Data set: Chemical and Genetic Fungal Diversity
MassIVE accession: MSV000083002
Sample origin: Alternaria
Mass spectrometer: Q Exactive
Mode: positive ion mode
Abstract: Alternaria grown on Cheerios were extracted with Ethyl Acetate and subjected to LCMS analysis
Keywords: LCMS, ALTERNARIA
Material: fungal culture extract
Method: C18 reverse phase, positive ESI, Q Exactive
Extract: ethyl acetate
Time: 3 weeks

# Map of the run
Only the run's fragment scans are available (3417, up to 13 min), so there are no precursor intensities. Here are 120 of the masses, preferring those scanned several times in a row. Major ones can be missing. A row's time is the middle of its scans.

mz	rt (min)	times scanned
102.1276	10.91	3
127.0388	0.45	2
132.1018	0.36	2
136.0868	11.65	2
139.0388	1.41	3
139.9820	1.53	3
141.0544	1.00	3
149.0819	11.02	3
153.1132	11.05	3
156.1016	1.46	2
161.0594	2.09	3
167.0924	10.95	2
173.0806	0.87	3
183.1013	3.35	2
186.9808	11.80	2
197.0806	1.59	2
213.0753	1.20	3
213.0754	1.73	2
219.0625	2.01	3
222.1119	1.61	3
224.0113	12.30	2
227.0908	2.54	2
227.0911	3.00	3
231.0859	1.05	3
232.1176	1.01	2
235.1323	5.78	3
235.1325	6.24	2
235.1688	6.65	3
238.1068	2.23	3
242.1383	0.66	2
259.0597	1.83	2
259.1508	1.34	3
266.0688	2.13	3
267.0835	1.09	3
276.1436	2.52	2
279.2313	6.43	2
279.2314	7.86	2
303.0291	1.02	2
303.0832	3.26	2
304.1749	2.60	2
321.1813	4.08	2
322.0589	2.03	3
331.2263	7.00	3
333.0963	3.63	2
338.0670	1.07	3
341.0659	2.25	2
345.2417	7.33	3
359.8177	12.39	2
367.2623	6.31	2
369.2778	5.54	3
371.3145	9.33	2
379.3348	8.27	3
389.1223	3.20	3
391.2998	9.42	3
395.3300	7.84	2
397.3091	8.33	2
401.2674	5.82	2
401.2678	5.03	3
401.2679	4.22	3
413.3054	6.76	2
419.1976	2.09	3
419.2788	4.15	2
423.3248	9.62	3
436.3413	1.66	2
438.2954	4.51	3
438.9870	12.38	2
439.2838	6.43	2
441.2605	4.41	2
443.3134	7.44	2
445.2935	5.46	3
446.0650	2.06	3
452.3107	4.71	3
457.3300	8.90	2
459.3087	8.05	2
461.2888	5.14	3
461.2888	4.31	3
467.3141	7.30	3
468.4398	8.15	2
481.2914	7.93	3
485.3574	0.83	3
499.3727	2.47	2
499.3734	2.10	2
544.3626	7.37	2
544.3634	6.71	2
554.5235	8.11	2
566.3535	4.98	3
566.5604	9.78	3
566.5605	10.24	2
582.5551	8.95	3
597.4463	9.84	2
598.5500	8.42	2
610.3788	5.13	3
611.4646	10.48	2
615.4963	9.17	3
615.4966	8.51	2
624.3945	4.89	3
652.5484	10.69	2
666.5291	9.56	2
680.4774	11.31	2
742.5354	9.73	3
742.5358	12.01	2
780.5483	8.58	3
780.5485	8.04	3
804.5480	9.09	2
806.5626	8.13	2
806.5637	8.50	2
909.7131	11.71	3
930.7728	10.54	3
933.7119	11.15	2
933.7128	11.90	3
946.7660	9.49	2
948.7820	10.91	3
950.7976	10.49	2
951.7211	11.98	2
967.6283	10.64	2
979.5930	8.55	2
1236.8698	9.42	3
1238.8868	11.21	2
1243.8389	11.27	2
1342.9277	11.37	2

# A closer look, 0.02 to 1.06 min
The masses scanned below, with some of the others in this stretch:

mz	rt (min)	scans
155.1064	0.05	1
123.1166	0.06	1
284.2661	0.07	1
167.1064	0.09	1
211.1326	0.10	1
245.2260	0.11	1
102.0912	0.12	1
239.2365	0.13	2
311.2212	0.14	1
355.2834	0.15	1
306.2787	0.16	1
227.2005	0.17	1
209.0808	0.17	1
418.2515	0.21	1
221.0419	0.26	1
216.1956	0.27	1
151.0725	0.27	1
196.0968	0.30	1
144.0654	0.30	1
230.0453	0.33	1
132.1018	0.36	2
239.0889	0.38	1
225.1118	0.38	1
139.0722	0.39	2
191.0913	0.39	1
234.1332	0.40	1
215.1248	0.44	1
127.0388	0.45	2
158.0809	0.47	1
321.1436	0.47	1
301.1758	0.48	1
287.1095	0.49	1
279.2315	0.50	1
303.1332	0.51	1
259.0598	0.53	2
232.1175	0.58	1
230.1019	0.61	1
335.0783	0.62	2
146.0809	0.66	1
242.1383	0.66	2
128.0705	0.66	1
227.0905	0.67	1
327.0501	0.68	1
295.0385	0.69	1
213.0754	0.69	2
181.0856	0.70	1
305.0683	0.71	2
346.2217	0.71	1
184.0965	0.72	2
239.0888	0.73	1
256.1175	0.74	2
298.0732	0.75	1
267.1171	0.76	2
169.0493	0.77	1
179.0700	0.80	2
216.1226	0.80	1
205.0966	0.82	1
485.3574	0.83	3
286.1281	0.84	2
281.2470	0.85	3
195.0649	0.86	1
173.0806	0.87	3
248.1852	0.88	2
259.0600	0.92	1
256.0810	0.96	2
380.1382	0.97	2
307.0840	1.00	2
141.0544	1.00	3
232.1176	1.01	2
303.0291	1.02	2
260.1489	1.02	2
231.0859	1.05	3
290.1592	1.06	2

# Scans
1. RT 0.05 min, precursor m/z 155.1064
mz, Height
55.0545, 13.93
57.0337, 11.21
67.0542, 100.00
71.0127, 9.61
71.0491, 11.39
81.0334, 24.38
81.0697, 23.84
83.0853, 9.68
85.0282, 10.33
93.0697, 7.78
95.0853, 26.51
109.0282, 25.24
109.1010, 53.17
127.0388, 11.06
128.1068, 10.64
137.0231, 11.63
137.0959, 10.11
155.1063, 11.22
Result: C9H15O2+; most likely C9H14O2 as [M+H]+. No structure assigned.
Fragment ions:
m/z 55.0545 C4H7+ loss of C5H8O2
m/z 57.0337 C3H5O+ loss of C6H10O
m/z 67.0542 C5H7+ loss of C4H8O2
m/z 71.0127 C3H3O2+ loss of C6H12
m/z 71.0491 C4H7O+ loss of C5H8O
m/z 81.0334 C5H5O+ loss of C4H10O
m/z 81.0697 C6H9+ loss of C3H6O2
m/z 83.0853 C6H11+ loss of C3H4O2
m/z 85.0282 C4H5O2+ loss of C5H10
m/z 93.0697 C7H9+ loss of C2H6O2
m/z 95.0853 C7H11+ loss of C2H4O2
m/z 109.1010 C8H13+ loss of CH2O2
m/z 137.0959 C9H13O+ loss of H2O
m/z 155.1063 precursor

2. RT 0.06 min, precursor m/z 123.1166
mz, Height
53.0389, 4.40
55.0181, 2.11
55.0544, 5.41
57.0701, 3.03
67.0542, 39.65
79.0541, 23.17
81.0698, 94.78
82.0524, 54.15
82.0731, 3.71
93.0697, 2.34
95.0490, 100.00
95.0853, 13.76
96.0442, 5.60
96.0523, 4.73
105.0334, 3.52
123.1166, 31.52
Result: Ion formula C9H15+; adduct and structure open.
Fragment ions:
m/z 53.0389 C4H5+ loss of C5H10
m/z 55.0544 C4H7+ loss of C5H8
m/z 67.0542 C5H7+ loss of C4H8
m/z 79.0541 C6H7+ loss of C3H8
m/z 81.0698 C6H9+ loss of C3H6
m/z 95.0853 C7H11+ loss of C2H4
m/z 123.1166 precursor

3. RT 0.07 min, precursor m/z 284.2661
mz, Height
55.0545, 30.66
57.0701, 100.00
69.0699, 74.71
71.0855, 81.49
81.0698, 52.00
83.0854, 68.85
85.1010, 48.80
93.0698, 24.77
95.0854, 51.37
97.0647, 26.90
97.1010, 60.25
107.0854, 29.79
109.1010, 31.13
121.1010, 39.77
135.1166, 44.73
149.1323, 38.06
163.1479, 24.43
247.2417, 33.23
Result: By mass alone: 83.0854 C6H11+, 81.0698 C6H9+, 71.0855 C5H11+, 69.0699 C5H9+, 57.0701 C4H9+, 55.0545 C4H7+.

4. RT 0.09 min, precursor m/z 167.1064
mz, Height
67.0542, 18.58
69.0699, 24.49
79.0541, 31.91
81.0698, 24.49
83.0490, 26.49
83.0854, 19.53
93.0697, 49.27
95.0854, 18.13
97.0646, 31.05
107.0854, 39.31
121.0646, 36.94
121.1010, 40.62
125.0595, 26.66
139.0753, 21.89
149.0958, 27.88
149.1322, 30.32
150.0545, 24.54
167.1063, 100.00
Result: Losses from the precursor: H2O to 149.0958, C3H6 to 125.0595, C2H6O to 121.0646, C2H4O2 to 107.0854. By mass alone: 149.0958 C10H13O+, 139.0753 C8H11O2+, 125.0595 C7H9O2+, 121.0646 C8H9O+, 107.0854 C8H11+, 97.0646 C6H9O+, 95.0854 C7H11+, 93.0697 C7H9+, 83.0854 C6H11+, 83.0490 C5H7O+, 81.0698 C6H9+, 79.0541 C6H7+, 69.0699 C5H9+, 67.0542 C5H7+.

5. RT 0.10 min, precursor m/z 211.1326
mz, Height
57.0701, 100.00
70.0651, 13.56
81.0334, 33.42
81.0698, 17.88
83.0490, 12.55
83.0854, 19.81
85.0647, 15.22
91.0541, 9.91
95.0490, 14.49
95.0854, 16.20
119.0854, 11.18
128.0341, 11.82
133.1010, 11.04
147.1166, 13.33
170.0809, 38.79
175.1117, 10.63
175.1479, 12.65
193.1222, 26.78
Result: Losses from the precursor: H2O to 193.1222, 2 H2O to 175.1117, CH2O2 + H2O to 147.1166. By mass alone: 147.1166 C11H15+, 133.1010 C10H13+, 119.0854 C9H11+, 95.0854 C7H11+, 95.0490 C6H7O+, 91.0541 C7H7+, 85.0647 C5H9O+, 83.0854 C6H11+, 83.0490 C5H7O+, 81.0698 C6H9+, 81.0334 C5H5O+, 57.0701 C4H9+.

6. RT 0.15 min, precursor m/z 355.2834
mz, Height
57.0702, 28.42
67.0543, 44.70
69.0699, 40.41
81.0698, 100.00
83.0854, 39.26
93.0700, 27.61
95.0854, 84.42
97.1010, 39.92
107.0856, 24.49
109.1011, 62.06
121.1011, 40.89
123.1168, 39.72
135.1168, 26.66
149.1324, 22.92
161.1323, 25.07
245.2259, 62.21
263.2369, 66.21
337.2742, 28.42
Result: C21H39O4+; most likely C21H38O4 as [M+H]+. No structure assigned.
Fragment ions:
m/z 57.0702 C4H9+
m/z 67.0543 C5H7+
m/z 69.0699 C5H9+
m/z 81.0698 C6H9+
m/z 83.0854 C6H11+
m/z 93.0700 C7H9+
m/z 95.0854 C7H11+
m/z 97.1010 C7H13+
m/z 107.0856 C8H11+
m/z 109.1011 C8H13+
m/z 123.1168 C9H15+
m/z 135.1168 C10H15+
m/z 149.1324 C11H17+
m/z 161.1323 C12H17+
m/z 245.2259 C18H29+
m/z 263.2369 C18H31O+ loss of C3H8O3
m/z 337.2742 C21H37O3+ loss of H2O

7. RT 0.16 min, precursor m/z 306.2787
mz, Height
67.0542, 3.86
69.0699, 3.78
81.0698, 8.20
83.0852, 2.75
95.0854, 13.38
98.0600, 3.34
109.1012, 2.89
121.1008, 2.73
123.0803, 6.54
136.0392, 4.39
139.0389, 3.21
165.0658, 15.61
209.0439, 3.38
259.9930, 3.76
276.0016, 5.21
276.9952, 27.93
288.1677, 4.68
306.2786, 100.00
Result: Tentative composition C20H36NO+.

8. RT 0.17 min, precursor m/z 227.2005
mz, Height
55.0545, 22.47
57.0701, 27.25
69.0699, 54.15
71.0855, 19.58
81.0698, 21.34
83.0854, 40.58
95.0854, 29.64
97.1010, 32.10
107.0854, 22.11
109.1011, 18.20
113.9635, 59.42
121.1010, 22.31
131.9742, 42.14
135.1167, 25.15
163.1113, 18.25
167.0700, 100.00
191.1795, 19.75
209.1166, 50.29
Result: C14H27O2+; most likely C14H26O2 as [M+H]+. No structure assigned.
Fragment ions:
m/z 55.0545 C4H7+ loss of C10H20O2
m/z 57.0701 C4H9+ loss of C10H18O2
m/z 69.0699 C5H9+ loss of C9H18O2
m/z 71.0855 C5H11+ loss of C9H16O2
m/z 81.0698 C6H9+ loss of C8H18O2
m/z 83.0854 C6H11+ loss of C8H16O2
m/z 95.0854 C7H11+ loss of C7H16O2
m/z 97.1010 C7H13+ loss of C7H14O2
m/z 107.0854 C8H11+
m/z 109.1011 C8H13+ loss of C6H14O2
m/z 191.1795 C14H23+ loss of 2 H2O

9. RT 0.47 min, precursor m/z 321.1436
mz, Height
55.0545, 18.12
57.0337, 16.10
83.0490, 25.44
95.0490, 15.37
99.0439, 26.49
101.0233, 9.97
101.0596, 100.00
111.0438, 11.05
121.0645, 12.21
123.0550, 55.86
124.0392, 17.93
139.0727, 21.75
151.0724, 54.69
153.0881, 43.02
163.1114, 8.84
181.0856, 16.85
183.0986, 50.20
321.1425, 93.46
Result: Tentative composition C16H21N2O5+. Another ion of the same compound would help confirm this.
Fragment ions:
m/z 55.0545 C4H7+
m/z 57.0337 C3H5O+
m/z 83.0490 C5H7O+
m/z 95.0490 C6H7O+
m/z 99.0439 C5H7O2+
m/z 101.0233 C4H5O3+
m/z 101.0596 C5H9O2+
m/z 111.0438 C6H7O2+
m/z 121.0645 C8H9O+
m/z 123.0550 C6H7N2O+ loss of C10H14O4
m/z 124.0392 C6H6NO2+ loss of C10H15NO3
m/z 163.1114 C11H15O+ loss of C5H6N2O4
m/z 181.0856 C10H13O3+ loss of C6H8N2O2
m/z 321.1425 precursor

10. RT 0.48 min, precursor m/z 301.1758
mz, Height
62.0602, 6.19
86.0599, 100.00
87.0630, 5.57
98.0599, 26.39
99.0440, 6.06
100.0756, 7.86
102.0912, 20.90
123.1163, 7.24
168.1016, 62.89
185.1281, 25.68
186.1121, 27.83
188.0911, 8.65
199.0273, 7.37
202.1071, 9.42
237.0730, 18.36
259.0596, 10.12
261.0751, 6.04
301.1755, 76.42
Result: By mass alone: 123.1163 C9H15+, 102.0912 C5H12NO+, 100.0756 C5H10NO+, 99.0440 C5H7O2+, 98.0599 C5H8NO+, 86.0599 C4H8NO+, 62.0602 C2H8NO+. Formula candidates: C14H25N2O5+, score 0.10.

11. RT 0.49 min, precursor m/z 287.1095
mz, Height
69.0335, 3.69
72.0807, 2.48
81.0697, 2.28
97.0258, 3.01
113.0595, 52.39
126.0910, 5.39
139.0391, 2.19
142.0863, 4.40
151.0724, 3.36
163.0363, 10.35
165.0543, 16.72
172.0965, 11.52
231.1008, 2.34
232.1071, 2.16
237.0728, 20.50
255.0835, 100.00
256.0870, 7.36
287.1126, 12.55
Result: Tentative composition C11H20NaO7+.
Fragment ions:
m/z 113.0595 C6H9O2+ loss of C5H11NaO5
m/z 165.0543 C9H9O3+
m/z 255.0835 C10H16NaO6+ loss of CH4O
m/z 287.1126 precursor

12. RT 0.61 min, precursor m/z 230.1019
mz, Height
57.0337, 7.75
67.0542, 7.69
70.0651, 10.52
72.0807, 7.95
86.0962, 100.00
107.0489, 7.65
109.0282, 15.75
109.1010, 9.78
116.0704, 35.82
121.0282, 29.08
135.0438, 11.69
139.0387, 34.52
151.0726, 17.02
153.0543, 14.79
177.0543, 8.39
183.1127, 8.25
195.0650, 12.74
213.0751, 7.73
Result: Ion formula C10H16NO5+; adduct and structure open.
Fragment ions:
m/z 57.0337 C3H5O+ loss of C7H11NO4
m/z 67.0542 C5H7+ loss of C5H9NO5
m/z 107.0489 C7H7O+ loss of C3H9NO4
m/z 109.0282 C6H5O2+ loss of C4H11NO3
m/z 109.1010 C8H13+ loss of C2H3NO5
m/z 121.0282 C7H5O2+
m/z 135.0438 C8H7O2+
m/z 139.0387 C7H7O3+ loss of C3H9NO2
m/z 153.0543 C8H9O3+ loss of C2H7NO2
m/z 177.0543 C10H9O3+ loss of 2 H2O + NH3
m/z 195.0650 C10H11O4+ loss of H2O + NH3
m/z 213.0751 C10H13O5+ loss of NH3

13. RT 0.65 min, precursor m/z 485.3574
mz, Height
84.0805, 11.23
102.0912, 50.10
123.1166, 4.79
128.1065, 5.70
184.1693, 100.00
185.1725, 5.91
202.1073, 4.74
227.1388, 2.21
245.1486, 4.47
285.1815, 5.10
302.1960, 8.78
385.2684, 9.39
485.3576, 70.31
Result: C26H49N2O6+; most likely C26H48N2O6 as [M+H]+. No structure assigned. Likely class: Piperidines.
Fragment ions:
m/z 84.0805 C5H10N+
m/z 102.0912 C5H12NO+
m/z 123.1166 C9H15+
m/z 128.1065 C7H14NO+
m/z 184.1693 C11H22NO+
m/z 202.1073 C9H16NO4+
m/z 245.1486 C11H21N2O4+
m/z 302.1960 C15H28NO5+ loss of C11H21NO
m/z 385.2684 C20H37N2O5+ loss of C6H12O
m/z 485.3576 precursor
Chance of each structure for C26H48N2O6 [M+H]+:
49% CC1(C)CC(OC(=O)CCC(=O)OC2CC(C)(C)N(CCO)C(C)(C)C2)CC(C)(C)N1CCO
5% CCON1C(C)(C)CC(OC(=O)CCC(=O)OC2CC(C)(C)N(OCC)C(C)(C)C2)CC1(C)C
46% none of these

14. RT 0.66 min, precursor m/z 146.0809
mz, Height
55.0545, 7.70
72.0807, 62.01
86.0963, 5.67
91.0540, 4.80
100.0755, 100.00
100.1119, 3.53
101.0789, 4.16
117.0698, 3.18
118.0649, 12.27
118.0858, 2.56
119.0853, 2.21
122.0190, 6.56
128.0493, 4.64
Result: C6H12NO3+; most likely C6H11NO3 as [M+H]+. No structure assigned.
Fragment ions:
m/z 55.0545 C4H7+ loss of C2H5NO3
m/z 72.0807 C4H10N+ loss of C2H2O3
m/z 100.0755 C5H10NO+ loss of CH2O2
Chance of each structure for C6H11NO3 [M+H]+:
48% 2-formamido-3-methylbutanoic acid, CC(C)C(NC=O)C(=O)O
52% none of these

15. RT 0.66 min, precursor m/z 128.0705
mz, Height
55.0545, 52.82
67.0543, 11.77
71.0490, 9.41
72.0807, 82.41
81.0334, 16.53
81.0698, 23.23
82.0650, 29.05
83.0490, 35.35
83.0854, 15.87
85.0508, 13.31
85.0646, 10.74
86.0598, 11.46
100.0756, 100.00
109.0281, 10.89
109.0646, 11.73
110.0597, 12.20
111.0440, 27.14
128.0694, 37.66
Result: Ion formula C6H10NO2+; adduct and structure open.
Fragment ions:
m/z 55.0545 C4H7+ loss of C2H3NO2
m/z 67.0543 C5H7+ loss of CH3NO2
m/z 71.0490 C4H7O+ loss of C2H3NO
m/z 72.0807 C4H10N+ loss of C2O2
m/z 81.0334 C5H5O+ loss of CH5NO
m/z 82.0650 C5H8N+ loss of CH2O2
m/z 83.0490 C5H7O+ loss of CH3NO
m/z 85.0646 C5H9O+ loss of HNCO
m/z 86.0598 C4H8NO+ loss of C2H2O
m/z 100.0756 C5H10NO+ loss of CO
m/z 110.0597 C6H8NO+ loss of H2O
m/z 111.0440 C6H7O2+ loss of NH3
m/z 128.0694 precursor

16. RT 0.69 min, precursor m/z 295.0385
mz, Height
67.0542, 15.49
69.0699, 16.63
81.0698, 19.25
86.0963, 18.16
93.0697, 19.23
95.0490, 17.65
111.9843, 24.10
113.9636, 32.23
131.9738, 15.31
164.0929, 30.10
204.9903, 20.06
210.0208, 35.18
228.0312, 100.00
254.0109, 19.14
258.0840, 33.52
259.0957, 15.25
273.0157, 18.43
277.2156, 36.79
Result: Likely iron adduct ion: FeC11H15N2O4+.

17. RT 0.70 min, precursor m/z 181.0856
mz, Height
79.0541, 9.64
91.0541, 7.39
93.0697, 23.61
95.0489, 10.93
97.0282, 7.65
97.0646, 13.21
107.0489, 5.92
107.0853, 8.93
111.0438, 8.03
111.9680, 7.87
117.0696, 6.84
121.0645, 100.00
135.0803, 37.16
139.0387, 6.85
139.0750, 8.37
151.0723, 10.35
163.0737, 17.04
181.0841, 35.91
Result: Ion formula C10H13O3+; adduct and structure open.
Fragment ions:
m/z 79.0541 C6H7+ loss of C4H6O3
m/z 91.0541 C7H7+ loss of C3H6O3
m/z 93.0697 C7H9+ loss of C3H4O3
m/z 95.0489 C6H7O+ loss of C4H6O2
m/z 97.0282 C5H5O2+ loss of C5H8O
m/z 97.0646 C6H9O+ loss of C4H4O2
m/z 107.0489 C7H7O+ loss of C3H6O2
m/z 107.0853 C8H11+ loss of C2H2O3
m/z 111.0438 C6H7O2+ loss of C4H6O
m/z 117.0696 C9H9+ loss of CH2O2 + H2O
m/z 121.0645 C8H9O+ loss of C2H4O2
m/z 135.0803 C9H11O+ loss of CH2O2
m/z 139.0387 C7H7O3+ loss of C3H6
m/z 139.0750 C8H11O2+ loss of C2H2O
m/z 181.0841 precursor

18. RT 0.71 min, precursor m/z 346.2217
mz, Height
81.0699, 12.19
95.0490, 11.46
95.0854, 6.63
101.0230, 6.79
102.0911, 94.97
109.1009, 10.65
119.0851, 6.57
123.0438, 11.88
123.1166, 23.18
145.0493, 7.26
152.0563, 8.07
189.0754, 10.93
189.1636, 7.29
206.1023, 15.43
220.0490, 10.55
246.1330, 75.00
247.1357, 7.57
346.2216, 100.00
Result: C17H32NO6+; most likely C17H31NO6 as [M+H]+. No structure assigned.
Fragment ions:
m/z 81.0699 C6H9+
m/z 95.0490 C6H7O+
m/z 95.0854 C7H11+
m/z 101.0230 C4H5O3+
m/z 102.0911 C5H12NO+
m/z 109.1009 C8H13+
m/z 119.0851 C9H11+
m/z 123.0438 C7H7O2+
m/z 123.1166 C9H15+
m/z 145.0493 C6H9O4+
m/z 189.0754 C8H13O5+ loss of C9H19NO
m/z 189.1636 C14H21+
m/z 206.1023 C8H16NO5+ loss of C9H16O
m/z 246.1330 C11H20NO5+ loss of C6H12O
m/z 346.2216 precursor
Chance of each structure for C17H31NO6 [M+H]+:
16% CC1(C)CC(O)CC(C)(C)N1CCOC(=O)CCC(=O)OCCO (in silico)
3% COC(=O)CC(OCCN1C(C)(C)CC(O)CC1(C)C)C(=O)OC
81% none of these

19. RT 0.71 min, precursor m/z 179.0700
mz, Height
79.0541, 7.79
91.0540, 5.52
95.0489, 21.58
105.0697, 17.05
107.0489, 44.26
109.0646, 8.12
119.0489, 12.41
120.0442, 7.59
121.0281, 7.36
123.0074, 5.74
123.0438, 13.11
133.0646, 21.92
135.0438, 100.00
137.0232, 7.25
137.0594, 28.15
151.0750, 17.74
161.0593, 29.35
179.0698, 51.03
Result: Ion formula C10H11O3+; adduct and structure open.
Fragment ions:
m/z 79.0541 C6H7+ loss of C4H4O3
m/z 91.0540 C7H7+ loss of C3H4O3
m/z 95.0489 C6H7O+ loss of C4H4O2
m/z 105.0697 C8H9+ loss of C2H2O3
m/z 107.0489 C7H7O+ loss of C3H4O2
m/z 109.0646 C7H9O+ loss of C3H2O2
m/z 119.0489 C8H7O+ loss of C2H4O2
m/z 121.0281 C7H5O2+ loss of C3H6O
m/z 123.0438 C7H7O2+ loss of C3H4O
m/z 133.0646 C9H9O+ loss of CH2O2
m/z 135.0438 C8H7O2+ loss of C2H4O
m/z 137.0232 C7H5O3+ loss of C3H6
m/z 137.0594 C8H9O2+ loss of C2H2O
m/z 151.0750 C9H11O2+ loss of CO
m/z 161.0593 C10H9O2+ loss of H2O
m/z 179.0698 precursor

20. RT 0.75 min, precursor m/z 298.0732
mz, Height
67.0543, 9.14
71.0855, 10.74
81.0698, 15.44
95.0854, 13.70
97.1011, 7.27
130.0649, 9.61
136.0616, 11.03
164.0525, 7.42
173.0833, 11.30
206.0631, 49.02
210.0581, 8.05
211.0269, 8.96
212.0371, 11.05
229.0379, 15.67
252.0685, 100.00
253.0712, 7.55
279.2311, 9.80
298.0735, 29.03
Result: C13H16NO5S+; most likely C13H15NO5S as [M+H]+. No structure assigned.
Fragment ions:
m/z 67.0543 C5H7+
m/z 71.0855 C5H11+
m/z 81.0698 C6H9+
m/z 95.0854 C7H11+
m/z 97.1011 C7H13+
m/z 130.0649 C9H8N+ loss of C4H8O5S
m/z 164.0525 C9H10NS+ loss of C4H6O5
m/z 173.0833 C11H11NO+•
m/z 206.0631 C11H12NOS+ loss of C2H4O4
m/z 210.0581 C10H12NO2S+ loss of C3H4O3
m/z 212.0371 C9H10NO3S+ loss of C4H6O2
m/z 252.0685 C12H14NO3S+ loss of CH2O2
m/z 298.0735 precursor

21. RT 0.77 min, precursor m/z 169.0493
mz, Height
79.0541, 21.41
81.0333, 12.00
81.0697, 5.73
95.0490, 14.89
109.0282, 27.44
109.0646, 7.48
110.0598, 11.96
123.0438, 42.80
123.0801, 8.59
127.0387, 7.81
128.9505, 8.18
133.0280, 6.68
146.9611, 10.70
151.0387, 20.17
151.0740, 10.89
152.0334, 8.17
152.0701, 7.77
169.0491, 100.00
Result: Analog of 2-(hydroxymethyl)benzoic acid (O=C(O)c1ccccc1CO); mass difference +15.9949, +O. That gives C8H8O4 ([M+H]+). The formula is firmer than the structure.
Fragment ions:
m/z 79.0541 C6H7+ loss of C2H2O4
m/z 81.0333 C5H5O+ loss of C3H4O3
m/z 81.0697 C6H9+ loss of C2O4
m/z 95.0490 C6H7O+ loss of C2H2O3
m/z 109.0282 C6H5O2+ loss of C2H4O2
m/z 123.0438 C7H7O2+ loss of CH2O2
m/z 127.0387 C6H7O3+ loss of C2H2O
m/z 151.0387 C8H7O3+ loss of H2O
m/z 169.0491 precursor

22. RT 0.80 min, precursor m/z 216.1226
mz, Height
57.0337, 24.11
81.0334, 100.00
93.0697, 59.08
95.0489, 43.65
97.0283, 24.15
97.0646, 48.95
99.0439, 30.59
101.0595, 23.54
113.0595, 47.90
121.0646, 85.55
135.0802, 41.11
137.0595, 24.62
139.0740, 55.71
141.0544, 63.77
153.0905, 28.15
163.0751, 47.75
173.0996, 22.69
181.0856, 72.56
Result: C10H18NO4+; most likely C10H14O4 as [M+NH4]+. No structure assigned.
Fragment ions:
m/z 57.0337 C3H5O+ loss of C7H13NO3
m/z 81.0334 C5H5O+ loss of C5H13NO3
m/z 93.0697 C7H9+ loss of C3H9NO4
m/z 95.0489 C6H7O+ loss of C4H11NO3
m/z 97.0283 C5H5O2+ loss of C5H13NO2
m/z 97.0646 C6H9O+ loss of C4H9NO3
m/z 99.0439 C5H7O2+ loss of C5H11NO2
m/z 101.0595 C5H9O2+ loss of C5H9NO2
m/z 113.0595 C6H9O2+ loss of C4H9NO2
m/z 121.0646 C8H9O+
m/z 135.0802 C9H11O+
m/z 137.0595 C8H9O2+
m/z 141.0544 C7H9O3+ loss of C3H9NO
m/z 153.0905 C9H13O2+ loss of CH5NO2
m/z 163.0751 C10H11O2+ loss of 2 H2O + NH3
m/z 181.0856 C10H13O3+ loss of H2O + NH3
Chance of each structure for C10H14O4 [M+NH4]+:
21% 5-[(2S,5R)-5-[(2R)-oxiran-2-yl]oxolan-2-yl]oxolan-2-one, O=C1CCC(C2CCC(C3CO3)O2)O1
4% Decarestrictine A, CC1CC2OC2C=CC(O)CC(=O)O1
75% none of these

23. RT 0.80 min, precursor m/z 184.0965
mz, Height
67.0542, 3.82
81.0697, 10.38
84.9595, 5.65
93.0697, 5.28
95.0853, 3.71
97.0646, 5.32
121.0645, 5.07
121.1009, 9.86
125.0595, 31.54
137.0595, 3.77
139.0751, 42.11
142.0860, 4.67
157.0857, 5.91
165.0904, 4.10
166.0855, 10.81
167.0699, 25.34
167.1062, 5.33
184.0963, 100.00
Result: Ion formula C9H14NO3+; adduct and structure open.
Fragment ions:
m/z 67.0542 C5H7+ loss of C4H7NO3
m/z 81.0697 C6H9+ loss of C3H5NO3
m/z 93.0697 C7H9+ loss of C2H5NO3
m/z 95.0853 C7H11+ loss of C2H3NO3
m/z 97.0646 C6H9O+ loss of C3H5NO2
m/z 121.0645 C8H9O+ loss of CH5NO2
m/z 125.0595 C7H9O2+ loss of C2H5NO
m/z 137.0595 C8H9O2+ loss of CH5NO
m/z 139.0751 C8H11O2+ loss of CH3NO
m/z 142.0860 C7H12NO2+ loss of C2H2O
m/z 157.0857 C8H13O3+ loss of HCN
m/z 166.0855 C9H12NO2+ loss of H2O
m/z 167.0699 C9H11O3+ loss of NH3
m/z 184.0963 precursor

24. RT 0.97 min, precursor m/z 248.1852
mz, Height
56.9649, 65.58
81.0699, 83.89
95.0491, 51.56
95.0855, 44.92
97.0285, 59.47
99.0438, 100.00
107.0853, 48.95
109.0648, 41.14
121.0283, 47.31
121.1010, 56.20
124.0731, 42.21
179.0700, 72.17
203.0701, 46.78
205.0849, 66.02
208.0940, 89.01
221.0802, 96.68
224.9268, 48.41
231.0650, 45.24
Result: Tentative composition C12H26NO4+. This scan alone may not settle the call.

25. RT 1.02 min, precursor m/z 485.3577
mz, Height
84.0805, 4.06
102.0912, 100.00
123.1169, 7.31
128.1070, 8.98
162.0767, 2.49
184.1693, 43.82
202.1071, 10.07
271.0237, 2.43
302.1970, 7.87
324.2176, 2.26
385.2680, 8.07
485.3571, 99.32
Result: C26H49N2O6+; most likely C26H48N2O6 as [M+H]+. No structure assigned.
Fragment ions:
m/z 84.0805 C5H10N+
m/z 102.0912 C5H12NO+
m/z 123.1169 C9H15+
m/z 128.1070 C7H14NO+
m/z 184.1693 C11H22NO+
m/z 202.1071 C9H16NO4+
m/z 385.2680 C20H37N2O5+ loss of C6H12O
m/z 485.3571 precursor
Chance of each structure for C26H48N2O6 [M+H]+:
49% CC1(C)CC(OC(=O)CCC(=O)OC2CC(C)(C)N(CCO)C(C)(C)C2)CC(C)(C)N1CCO
5% CCON1C(C)(C)CC(OC(=O)CCC(=O)OC2CC(C)(C)N(OCC)C(C)(C)C2)CC1(C)C
46% none of these

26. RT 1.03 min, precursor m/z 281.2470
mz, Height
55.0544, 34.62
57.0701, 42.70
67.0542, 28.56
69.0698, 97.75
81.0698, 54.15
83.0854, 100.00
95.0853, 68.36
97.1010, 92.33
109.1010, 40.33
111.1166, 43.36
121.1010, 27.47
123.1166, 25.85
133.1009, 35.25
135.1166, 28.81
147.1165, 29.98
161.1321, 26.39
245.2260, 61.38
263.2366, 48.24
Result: Ion formula C18H33O2+; adduct and structure open. Likely class: Fatty Acyls.
Fragment ions:
m/z 55.0544 C4H7+
m/z 57.0701 C4H9+
m/z 67.0542 C5H7+
m/z 69.0698 C5H9+
m/z 81.0698 C6H9+
m/z 83.0854 C6H11+ loss of C12H22O2
m/z 95.0853 C7H11+ loss of C11H22O2
m/z 97.1010 C7H13+ loss of C11H20O2
m/z 109.1010 C8H13+ loss of C10H20O2
m/z 111.1166 C8H15+ loss of C10H18O2
m/z 123.1166 C9H15+ loss of C9H18O2
m/z 133.1009 C10H13+
m/z 135.1166 C10H15+ loss of C8H18O2
m/z 147.1165 C11H15+
m/z 245.2260 C18H29+ loss of 2 H2O
m/z 263.2366 C18H31O+ loss of H2O

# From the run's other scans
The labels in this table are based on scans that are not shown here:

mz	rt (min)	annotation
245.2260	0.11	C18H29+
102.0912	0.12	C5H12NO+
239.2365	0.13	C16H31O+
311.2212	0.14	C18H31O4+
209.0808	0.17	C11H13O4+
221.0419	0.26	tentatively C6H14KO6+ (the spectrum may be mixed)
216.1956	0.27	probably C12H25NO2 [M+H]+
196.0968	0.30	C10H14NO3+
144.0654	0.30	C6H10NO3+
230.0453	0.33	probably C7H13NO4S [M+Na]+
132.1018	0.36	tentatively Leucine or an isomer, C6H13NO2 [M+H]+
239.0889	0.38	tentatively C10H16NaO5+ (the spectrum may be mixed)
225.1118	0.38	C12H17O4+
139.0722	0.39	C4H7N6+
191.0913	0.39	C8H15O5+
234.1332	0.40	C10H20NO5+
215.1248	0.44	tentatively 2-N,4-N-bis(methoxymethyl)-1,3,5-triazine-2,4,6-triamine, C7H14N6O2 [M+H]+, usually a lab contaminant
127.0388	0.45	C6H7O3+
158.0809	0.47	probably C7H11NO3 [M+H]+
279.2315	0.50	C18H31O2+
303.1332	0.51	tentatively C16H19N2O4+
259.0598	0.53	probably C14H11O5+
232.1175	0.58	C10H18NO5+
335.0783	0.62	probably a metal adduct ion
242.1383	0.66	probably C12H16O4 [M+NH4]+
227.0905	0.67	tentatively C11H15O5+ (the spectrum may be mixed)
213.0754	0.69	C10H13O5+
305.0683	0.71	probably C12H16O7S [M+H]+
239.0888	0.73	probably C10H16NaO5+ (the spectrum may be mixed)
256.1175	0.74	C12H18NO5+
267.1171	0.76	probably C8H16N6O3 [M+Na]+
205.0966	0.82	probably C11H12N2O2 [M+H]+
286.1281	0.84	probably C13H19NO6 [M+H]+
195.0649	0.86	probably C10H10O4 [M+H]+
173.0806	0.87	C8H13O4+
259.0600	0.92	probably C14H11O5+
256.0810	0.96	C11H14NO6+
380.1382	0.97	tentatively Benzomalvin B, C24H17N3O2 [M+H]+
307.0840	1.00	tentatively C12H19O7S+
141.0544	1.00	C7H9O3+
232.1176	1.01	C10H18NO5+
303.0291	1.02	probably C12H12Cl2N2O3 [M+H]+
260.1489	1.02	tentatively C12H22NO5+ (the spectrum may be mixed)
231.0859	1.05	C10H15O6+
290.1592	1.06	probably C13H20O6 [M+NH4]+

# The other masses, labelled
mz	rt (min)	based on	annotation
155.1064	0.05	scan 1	probably C9H14O2 [M+H]+
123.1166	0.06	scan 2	C9H15+
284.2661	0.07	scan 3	not assigned
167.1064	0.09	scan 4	not assigned
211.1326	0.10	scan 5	not assigned
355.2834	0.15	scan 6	probably C21H38O4 [M+H]+
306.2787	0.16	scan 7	tentatively C20H36NO+
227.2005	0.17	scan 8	probably C14H26O2 [M+H]+
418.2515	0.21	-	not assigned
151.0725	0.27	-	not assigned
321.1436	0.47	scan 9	tentatively C16H21N2O5+
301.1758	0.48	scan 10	not assigned
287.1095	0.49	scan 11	tentatively C11H20NaO7+
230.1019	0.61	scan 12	C10H16NO5+
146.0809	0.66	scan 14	probably C6H11NO3 [M+H]+
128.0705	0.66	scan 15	C6H10NO2+
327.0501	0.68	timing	probably [M+Na]+ of the molecule that gives 305.0683 (C12H16O7S)
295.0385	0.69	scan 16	probably an iron adduct ion
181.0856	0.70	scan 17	C10H13O3+
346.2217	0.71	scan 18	probably C17H31NO6 [M+H]+
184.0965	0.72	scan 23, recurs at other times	C9H14NO3+ (perhaps background, or a peak's tail)
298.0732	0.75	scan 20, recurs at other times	probably C13H15NO5S [M+H]+ (perhaps background, or a peak's tail)
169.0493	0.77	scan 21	probably C8H8O4 [M+H]+
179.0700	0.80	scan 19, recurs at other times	C10H11O3+ (perhaps background, or a peak's tail)
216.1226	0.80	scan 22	probably C10H14O4 [M+NH4]+
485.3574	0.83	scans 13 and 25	probably C26H48N2O6 [M+H]+
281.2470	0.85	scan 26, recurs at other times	C18H33O2+ (perhaps background, or a peak's tail)
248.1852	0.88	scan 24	tentatively C12H26NO4+

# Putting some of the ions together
- At 0.71 min, 2 masses probably come from one molecule, C12H16O7S: 305.0683 [M+H]+ and 327.0501 [M+Na]+.